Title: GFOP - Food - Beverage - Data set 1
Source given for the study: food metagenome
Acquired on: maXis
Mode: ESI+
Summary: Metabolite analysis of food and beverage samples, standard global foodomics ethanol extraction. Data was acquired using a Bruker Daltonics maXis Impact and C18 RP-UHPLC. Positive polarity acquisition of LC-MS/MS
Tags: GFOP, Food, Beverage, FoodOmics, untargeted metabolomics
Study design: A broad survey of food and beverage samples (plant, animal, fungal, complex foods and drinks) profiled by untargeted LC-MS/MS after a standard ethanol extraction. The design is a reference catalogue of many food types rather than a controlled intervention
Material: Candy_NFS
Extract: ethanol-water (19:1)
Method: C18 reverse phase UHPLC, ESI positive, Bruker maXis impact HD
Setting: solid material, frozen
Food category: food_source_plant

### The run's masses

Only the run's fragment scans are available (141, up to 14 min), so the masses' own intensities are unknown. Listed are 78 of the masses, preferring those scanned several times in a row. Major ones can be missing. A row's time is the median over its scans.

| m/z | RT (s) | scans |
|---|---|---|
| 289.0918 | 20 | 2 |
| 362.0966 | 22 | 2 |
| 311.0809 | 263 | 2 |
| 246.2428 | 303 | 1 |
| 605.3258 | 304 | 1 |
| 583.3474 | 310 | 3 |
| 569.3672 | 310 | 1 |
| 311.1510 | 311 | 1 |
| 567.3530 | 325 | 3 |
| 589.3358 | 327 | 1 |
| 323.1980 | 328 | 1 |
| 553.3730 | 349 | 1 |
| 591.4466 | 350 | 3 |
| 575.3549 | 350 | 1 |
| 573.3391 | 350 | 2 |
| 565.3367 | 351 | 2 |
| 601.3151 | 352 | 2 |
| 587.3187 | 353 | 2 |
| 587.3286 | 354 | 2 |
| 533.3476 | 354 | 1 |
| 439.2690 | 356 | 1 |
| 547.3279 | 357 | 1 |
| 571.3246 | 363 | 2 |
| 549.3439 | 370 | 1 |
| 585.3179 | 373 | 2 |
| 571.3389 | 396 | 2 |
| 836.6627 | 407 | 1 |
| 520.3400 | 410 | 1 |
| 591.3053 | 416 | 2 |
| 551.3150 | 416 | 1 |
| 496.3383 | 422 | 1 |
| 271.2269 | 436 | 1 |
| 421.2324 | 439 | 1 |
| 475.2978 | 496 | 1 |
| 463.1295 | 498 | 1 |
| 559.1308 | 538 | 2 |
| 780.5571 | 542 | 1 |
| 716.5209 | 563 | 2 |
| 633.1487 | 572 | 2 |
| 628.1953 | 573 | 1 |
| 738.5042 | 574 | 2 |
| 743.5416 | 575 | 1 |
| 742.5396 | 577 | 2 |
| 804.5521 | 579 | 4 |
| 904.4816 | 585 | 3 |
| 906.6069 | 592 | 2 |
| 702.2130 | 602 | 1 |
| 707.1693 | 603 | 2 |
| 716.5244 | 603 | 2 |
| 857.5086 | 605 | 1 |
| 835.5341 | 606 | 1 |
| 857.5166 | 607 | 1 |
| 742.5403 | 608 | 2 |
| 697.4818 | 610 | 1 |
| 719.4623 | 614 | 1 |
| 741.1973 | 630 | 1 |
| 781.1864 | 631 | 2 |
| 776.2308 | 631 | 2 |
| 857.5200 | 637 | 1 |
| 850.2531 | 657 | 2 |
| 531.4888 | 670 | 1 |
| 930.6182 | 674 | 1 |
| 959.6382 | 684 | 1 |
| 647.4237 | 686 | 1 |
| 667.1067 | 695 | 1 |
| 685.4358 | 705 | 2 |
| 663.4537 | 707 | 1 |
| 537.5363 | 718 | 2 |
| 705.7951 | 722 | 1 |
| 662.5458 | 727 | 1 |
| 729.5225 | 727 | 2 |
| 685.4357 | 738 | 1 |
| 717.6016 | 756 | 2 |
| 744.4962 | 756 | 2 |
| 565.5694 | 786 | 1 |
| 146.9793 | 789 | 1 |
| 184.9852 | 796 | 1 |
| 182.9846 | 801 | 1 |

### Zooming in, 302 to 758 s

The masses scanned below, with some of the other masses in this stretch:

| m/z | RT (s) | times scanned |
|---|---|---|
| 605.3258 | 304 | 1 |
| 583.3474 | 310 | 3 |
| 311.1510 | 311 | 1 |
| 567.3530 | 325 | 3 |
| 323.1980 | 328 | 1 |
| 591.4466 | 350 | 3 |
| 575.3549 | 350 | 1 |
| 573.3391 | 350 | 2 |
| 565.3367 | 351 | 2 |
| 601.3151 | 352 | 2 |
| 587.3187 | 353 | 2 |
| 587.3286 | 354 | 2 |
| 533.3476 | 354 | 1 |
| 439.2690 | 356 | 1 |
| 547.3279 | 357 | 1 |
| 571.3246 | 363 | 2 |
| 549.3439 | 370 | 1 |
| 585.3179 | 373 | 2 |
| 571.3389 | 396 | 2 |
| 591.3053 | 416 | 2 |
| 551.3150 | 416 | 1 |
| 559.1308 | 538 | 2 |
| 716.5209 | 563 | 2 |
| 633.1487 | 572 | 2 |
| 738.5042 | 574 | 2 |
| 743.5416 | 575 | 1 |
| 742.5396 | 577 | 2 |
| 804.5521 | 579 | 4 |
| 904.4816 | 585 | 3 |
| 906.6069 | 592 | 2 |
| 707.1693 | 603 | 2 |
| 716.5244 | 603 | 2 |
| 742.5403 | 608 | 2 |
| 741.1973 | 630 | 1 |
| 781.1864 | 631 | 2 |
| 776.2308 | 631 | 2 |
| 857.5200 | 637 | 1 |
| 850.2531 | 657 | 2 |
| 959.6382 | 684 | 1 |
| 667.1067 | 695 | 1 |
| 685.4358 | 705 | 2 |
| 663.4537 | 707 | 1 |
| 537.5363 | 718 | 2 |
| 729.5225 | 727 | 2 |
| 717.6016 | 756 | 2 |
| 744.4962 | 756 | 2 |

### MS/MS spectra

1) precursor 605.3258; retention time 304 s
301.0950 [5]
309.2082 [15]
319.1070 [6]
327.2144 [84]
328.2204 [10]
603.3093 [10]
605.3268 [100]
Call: Tentative composition C31H50NaO10+. This ion alone may not settle the call.
Annotated peaks: 605.3268 C31H50NaO10+ precursor; 327.2144 C16H32NaO5+

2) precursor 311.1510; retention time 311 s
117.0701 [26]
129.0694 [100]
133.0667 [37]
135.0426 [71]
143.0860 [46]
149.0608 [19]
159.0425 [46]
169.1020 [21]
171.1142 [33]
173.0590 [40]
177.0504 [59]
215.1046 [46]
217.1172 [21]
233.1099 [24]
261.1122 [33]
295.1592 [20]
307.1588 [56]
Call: Fragments with one fitting formula: 169.1020 C13H13+, 143.0860 C11H11+, 129.0694 C10H9+, 117.0701 C9H9+. No confident formula. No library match.

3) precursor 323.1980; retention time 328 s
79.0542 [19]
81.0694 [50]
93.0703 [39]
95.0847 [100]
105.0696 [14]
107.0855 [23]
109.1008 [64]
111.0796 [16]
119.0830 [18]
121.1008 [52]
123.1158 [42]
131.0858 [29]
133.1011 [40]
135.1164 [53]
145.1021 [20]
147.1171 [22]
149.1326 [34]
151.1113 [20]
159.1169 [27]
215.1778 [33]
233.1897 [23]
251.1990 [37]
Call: Tentative composition C20H28NaO2+. This ion alone may not settle the call.
Annotated peaks: 233.1897 C16H25O+ loss of C4H3NaO; 159.1169 C12H15+; 151.1113 C10H15O+; 149.1326 C11H17+; 147.1171 C11H15+; 145.1021 C11H13+; 135.1164 C10H15+; 133.1011 C10H13+; 131.0858 C10H11+; 123.1158 C9H15+; 121.1008 C9H13+; 111.0796 C7H11O+; 109.1008 C8H13+; 107.0855 C8H11+; 105.0696 C8H9+; 95.0847 C7H11+; 93.0703 C7H9+; 81.0694 C6H9+; 79.0542 C6H7+

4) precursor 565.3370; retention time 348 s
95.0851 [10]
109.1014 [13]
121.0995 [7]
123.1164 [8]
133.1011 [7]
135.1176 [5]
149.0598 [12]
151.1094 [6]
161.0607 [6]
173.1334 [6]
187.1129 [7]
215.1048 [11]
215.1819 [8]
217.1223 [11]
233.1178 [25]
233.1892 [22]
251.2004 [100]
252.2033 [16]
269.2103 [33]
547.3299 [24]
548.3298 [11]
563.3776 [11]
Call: Tentative composition C31H49O9+.
Annotated peaks: 547.3299 C31H47O8+ loss of H2O; 269.2103 C16H29O3+; 251.2004 C16H27O2+; 233.1892 C16H25O+; 233.1178 C14H17O3+; 217.1223 C14H17O2+; 187.1129 C13H15O+; 173.1334 C13H17+; 161.0607 C10H9O2+; 149.0598 C9H9O2+; 135.1176 C10H15+; 133.1011 C10H13+; 123.1164 C9H15+; 109.1014 C8H13+; 95.0851 C7H11+

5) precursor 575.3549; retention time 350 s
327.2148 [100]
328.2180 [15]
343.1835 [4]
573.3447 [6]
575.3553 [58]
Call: Likely formula C31H52O8 ([M+Na]+, ion C31H52NaO8+). This ion alone may not settle the call.

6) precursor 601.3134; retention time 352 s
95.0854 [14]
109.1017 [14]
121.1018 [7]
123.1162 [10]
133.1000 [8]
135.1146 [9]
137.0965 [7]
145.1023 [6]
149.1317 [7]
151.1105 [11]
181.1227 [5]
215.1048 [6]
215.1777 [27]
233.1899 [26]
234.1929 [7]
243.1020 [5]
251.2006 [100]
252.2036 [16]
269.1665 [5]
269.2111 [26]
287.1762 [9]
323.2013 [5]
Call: Fragments with one fitting formula: 149.1317 C11H17+, 137.0965 C9H13O+, 123.1162 C9H15+, 121.1018 C9H13+, 109.1017 C8H13+, 95.0854 C7H11+. No confident formula. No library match.

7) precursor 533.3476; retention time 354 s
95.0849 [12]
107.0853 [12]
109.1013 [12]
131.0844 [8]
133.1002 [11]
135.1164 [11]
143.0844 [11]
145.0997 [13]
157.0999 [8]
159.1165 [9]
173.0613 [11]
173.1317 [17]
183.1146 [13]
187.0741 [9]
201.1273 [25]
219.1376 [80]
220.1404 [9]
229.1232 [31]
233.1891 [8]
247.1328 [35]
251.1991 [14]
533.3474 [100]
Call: Tentative composition C31H49O7+.
Structure candidates, most likely first: CC1(CO)C2CC3(C(C=O)CCC13)C(OC(=O)CCCCCCCC=CCCCCCCO)C=C2C(=O)O as [M+H]+ (0.06); CC1(C)C2CC3(C(C=O)CCC13)C(OC(=O)CCCCCCCC(O)C(O)CCCCCCO)C=C2C(=O)O as [M+H-H2O]+ (0.05); CC1(C)C2CC3(C(C=O)CCC13)C(OC(=O)CCCCCCCCCCCCCCC(=O)O)C=C2C(=O)O as [M+H]+ (in silico) (0.03); none of these (0.86)
Annotated peaks: 533.3474 C31H49O7+ precursor; 251.1991 C16H27O2+; 247.1328 C15H19O3+; 233.1891 C16H25O+; 229.1232 C15H17O2+; 219.1376 C14H19O2+; 201.1273 C14H17O+; 173.1317 C13H17+; 159.1165 C12H15+; 135.1164 C10H15+; 133.1002 C10H13+; 109.1013 C8H13+; 107.0853 C8H11+; 95.0849 C7H11+

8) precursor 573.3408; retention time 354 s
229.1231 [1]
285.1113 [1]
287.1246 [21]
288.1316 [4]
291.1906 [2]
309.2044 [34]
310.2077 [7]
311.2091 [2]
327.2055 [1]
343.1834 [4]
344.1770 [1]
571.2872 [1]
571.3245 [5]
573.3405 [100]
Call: Likely formula C31H50O8 ([M+Na]+, ion C31H50NaO8+).
Structure candidates for C31H50O8 [M+Na]+, most likely first: CC1(C)C2CC3(C(C=O)CCC13)C(OC(=O)CCCCCCCC(O)C(O)CCCCCCO)C=C2C(=O)O (0.32); C=C1COC2(O)C3OC34C(OC(=O)C(C)C(O)C(C)=CC(CO)CCCCCCC)CCC(C)C4(C)CC12O (in silico) (0.03); none of these (0.65)
Annotated peaks: 573.3405 C31H50NaO8+ precursor; 288.1316 C15H21NaO4+•; 287.1246 C15H20NaO4+; 229.1231 C15H17O2+

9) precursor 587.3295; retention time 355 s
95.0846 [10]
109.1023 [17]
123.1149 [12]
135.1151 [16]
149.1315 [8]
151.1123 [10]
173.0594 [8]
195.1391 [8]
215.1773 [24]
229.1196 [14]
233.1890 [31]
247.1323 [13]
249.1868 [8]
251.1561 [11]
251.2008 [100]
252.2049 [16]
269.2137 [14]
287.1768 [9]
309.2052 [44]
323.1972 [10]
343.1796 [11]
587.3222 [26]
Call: Fragments with one fitting formula: 151.1123 C10H15O+. No confident formula. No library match.

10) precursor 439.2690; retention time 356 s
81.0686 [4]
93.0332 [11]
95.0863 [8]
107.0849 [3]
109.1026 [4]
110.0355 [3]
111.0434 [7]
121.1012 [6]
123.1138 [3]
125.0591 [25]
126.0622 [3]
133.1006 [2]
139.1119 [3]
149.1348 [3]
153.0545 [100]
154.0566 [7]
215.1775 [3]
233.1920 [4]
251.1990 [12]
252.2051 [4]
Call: Fragments with one fitting formula: 121.1012 C9H13+, 95.0863 C7H11+. No confident formula. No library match.

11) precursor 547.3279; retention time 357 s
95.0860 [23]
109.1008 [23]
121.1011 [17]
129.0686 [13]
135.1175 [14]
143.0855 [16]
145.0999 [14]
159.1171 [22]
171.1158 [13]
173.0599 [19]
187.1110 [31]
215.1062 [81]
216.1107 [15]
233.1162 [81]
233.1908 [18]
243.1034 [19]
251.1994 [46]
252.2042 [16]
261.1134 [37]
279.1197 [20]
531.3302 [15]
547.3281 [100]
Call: Tentative composition C31H47O8+. This ion alone may not settle the call.
Annotated peaks: 547.3281 C31H47O8+ precursor; 261.1134 C15H17O4+; 251.1994 C16H27O2+; 233.1908 C16H25O+; 233.1162 C14H17O3+; 215.1062 C14H15O2+; 187.1110 C13H15O+; 173.0599 C11H9O2+; 171.1158 C13H15+; 159.1171 C12H15+; 143.0855 C11H11+; 135.1175 C10H15+; 121.1011 C9H13+; 109.1008 C8H13+; 95.0860 C7H11+

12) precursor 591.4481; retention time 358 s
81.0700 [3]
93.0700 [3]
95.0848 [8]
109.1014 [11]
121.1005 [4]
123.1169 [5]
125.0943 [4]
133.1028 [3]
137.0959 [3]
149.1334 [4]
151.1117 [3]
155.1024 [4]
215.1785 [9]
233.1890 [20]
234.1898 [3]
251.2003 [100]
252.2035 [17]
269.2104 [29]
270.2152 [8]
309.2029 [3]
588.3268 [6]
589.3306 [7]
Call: Fragments with one fitting formula: 109.1014 C8H13+, 95.0848 C7H11+. No confident formula. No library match.

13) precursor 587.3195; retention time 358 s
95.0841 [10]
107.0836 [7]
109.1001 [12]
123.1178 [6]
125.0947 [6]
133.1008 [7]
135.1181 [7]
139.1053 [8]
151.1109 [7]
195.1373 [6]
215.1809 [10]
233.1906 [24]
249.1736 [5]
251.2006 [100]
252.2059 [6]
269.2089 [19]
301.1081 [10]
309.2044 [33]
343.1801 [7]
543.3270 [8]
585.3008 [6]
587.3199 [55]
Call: Tentative composition C31H48NaO9+. This ion alone may not settle the call.
Annotated peaks: 587.3199 C31H48NaO9+ precursor; 543.3270 C30H48NaO7+ loss of CO2; 301.1081 C17H17O5+; 269.2089 C14H30NaO3+; 251.2006 C16H27O2+; 233.1906 C16H25O+; 195.1373 C12H19O2+; 151.1109 C10H15O+; 133.1008 C10H13+; 125.0947 C6H14NaO+; 123.1178 C9H15+

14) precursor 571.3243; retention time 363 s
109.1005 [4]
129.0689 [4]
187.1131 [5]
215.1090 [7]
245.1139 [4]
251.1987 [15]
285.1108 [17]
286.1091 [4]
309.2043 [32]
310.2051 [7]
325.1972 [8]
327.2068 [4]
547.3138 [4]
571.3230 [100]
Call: Tentative composition C31H48NaO8+. This ion alone may not settle the call.
Annotated peaks: 571.3230 C31H48NaO8+ precursor; 325.1972 C16H30NaO5+; 251.1987 C14H28NaO2+; 245.1139 C13H18NaO3+; 129.0689 C10H9+; 109.1005 C8H13+

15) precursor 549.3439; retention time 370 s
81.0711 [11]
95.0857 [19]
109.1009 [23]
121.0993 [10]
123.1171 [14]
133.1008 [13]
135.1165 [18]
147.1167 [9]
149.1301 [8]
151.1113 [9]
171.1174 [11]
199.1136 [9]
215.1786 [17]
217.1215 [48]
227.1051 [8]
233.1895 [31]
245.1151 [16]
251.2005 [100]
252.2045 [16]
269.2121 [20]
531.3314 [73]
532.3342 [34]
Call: Likely formula C31H48O8 ([M+H]+, ion C31H49O8+).
Annotated peaks: 531.3314 C31H47O7+ loss of H2O; 269.2121 C16H29O3+; 251.2005 C16H27O2+; 233.1895 C16H25O+; 217.1215 C14H17O2+; 215.1786 C16H23+; 171.1174 C13H15+; 151.1113 C10H15O+; 147.1167 C11H15+; 135.1165 C10H15+; 133.1008 C10H13+; 123.1171 C9H15+; 109.1009 C8H13+; 95.0857 C7H11+

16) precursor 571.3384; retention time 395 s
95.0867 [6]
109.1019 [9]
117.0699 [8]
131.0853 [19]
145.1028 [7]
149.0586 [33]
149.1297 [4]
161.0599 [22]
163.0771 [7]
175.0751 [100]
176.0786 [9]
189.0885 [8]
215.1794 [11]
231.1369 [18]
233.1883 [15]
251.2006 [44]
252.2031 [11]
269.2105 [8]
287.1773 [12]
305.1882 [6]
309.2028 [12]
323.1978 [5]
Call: Fragments with one fitting formula: 131.0853 C10H11+, 117.0699 C9H9+, 109.1019 C8H13+. No confident formula. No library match.

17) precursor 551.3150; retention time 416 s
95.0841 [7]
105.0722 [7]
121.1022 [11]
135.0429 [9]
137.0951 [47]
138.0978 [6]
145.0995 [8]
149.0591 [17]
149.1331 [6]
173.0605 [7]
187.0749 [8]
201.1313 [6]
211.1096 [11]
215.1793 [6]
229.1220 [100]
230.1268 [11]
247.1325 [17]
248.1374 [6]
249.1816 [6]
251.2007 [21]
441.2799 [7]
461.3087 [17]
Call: Fragments with one fitting formula: 149.1331 C11H17+, 121.1022 C9H13+. No confident formula. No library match.

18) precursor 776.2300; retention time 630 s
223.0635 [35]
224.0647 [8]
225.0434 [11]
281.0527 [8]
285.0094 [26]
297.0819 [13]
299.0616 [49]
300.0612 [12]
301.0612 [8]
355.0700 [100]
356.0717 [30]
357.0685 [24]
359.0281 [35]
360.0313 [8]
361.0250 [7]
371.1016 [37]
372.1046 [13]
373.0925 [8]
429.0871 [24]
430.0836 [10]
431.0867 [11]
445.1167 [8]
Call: Reads as siloxane background ion.

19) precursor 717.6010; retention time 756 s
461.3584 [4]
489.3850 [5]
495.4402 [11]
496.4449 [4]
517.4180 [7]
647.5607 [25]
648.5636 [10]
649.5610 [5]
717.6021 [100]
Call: Tentative composition C43H82NaO6+.
Annotated peaks: 717.6021 C43H82NaO6+ precursor; 461.3584 C27H50NaO4+

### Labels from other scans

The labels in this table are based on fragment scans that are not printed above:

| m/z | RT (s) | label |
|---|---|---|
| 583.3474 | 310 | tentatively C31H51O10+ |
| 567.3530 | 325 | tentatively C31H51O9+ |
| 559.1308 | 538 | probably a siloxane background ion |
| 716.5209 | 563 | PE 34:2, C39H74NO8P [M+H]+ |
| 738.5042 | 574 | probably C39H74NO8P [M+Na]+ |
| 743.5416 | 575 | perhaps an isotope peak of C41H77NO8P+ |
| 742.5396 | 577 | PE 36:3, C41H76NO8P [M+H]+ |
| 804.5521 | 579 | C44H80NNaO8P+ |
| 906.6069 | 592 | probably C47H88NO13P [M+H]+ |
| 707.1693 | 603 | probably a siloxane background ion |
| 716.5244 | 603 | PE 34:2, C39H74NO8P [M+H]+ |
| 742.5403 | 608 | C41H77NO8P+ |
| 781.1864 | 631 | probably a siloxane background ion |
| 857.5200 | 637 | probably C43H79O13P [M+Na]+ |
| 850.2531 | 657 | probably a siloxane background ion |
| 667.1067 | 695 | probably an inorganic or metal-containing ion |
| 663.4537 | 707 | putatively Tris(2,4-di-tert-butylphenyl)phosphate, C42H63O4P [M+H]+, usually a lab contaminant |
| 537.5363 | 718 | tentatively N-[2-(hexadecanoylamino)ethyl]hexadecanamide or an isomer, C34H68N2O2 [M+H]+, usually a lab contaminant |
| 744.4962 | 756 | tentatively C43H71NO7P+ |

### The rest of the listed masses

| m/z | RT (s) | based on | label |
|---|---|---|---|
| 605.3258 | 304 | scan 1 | tentatively C31H50NaO10+ |
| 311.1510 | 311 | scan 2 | unlabelled |
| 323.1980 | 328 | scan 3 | tentatively C20H28NaO2+ |
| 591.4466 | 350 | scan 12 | unlabelled |
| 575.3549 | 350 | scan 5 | probably C31H52O8 [M+Na]+ |
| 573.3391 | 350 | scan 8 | probably C31H50O8 [M+Na]+ |
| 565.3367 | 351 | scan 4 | tentatively C31H49O9+ |
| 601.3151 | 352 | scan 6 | unlabelled |
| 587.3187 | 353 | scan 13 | tentatively C31H48NaO9+ |
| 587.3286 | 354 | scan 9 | unlabelled |
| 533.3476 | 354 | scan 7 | tentatively C31H49O7+ |
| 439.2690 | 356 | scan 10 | unlabelled |
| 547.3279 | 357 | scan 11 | tentatively C31H47O8+ |
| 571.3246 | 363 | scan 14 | tentatively C31H48NaO8+ |
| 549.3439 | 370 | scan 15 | probably C31H48O8 [M+H]+ |
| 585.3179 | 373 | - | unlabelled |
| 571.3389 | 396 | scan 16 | unlabelled |
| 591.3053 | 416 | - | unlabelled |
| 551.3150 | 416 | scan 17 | unlabelled |
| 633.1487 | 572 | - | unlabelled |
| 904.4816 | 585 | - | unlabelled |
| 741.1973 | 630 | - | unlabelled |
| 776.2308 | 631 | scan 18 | probably a siloxane background ion |
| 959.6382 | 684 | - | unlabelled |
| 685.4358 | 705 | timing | probably [M+Na]+ of the molecule that gives 663.4537 (putatively Tris(2,4-di-tert-butylphenyl)phosphate), usually a lab contaminant |
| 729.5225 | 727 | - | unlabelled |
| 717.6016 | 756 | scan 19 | tentatively C43H82NaO6+ |

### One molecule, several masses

- At 707 s, 2 masses probably come from one molecule, putatively Tris(2,4-di-tert-butylphenyl)phosphate (C42H63O4P), usually a lab contaminant: 663.4537 [M+H]+ and 685.4358 [M+Na]+.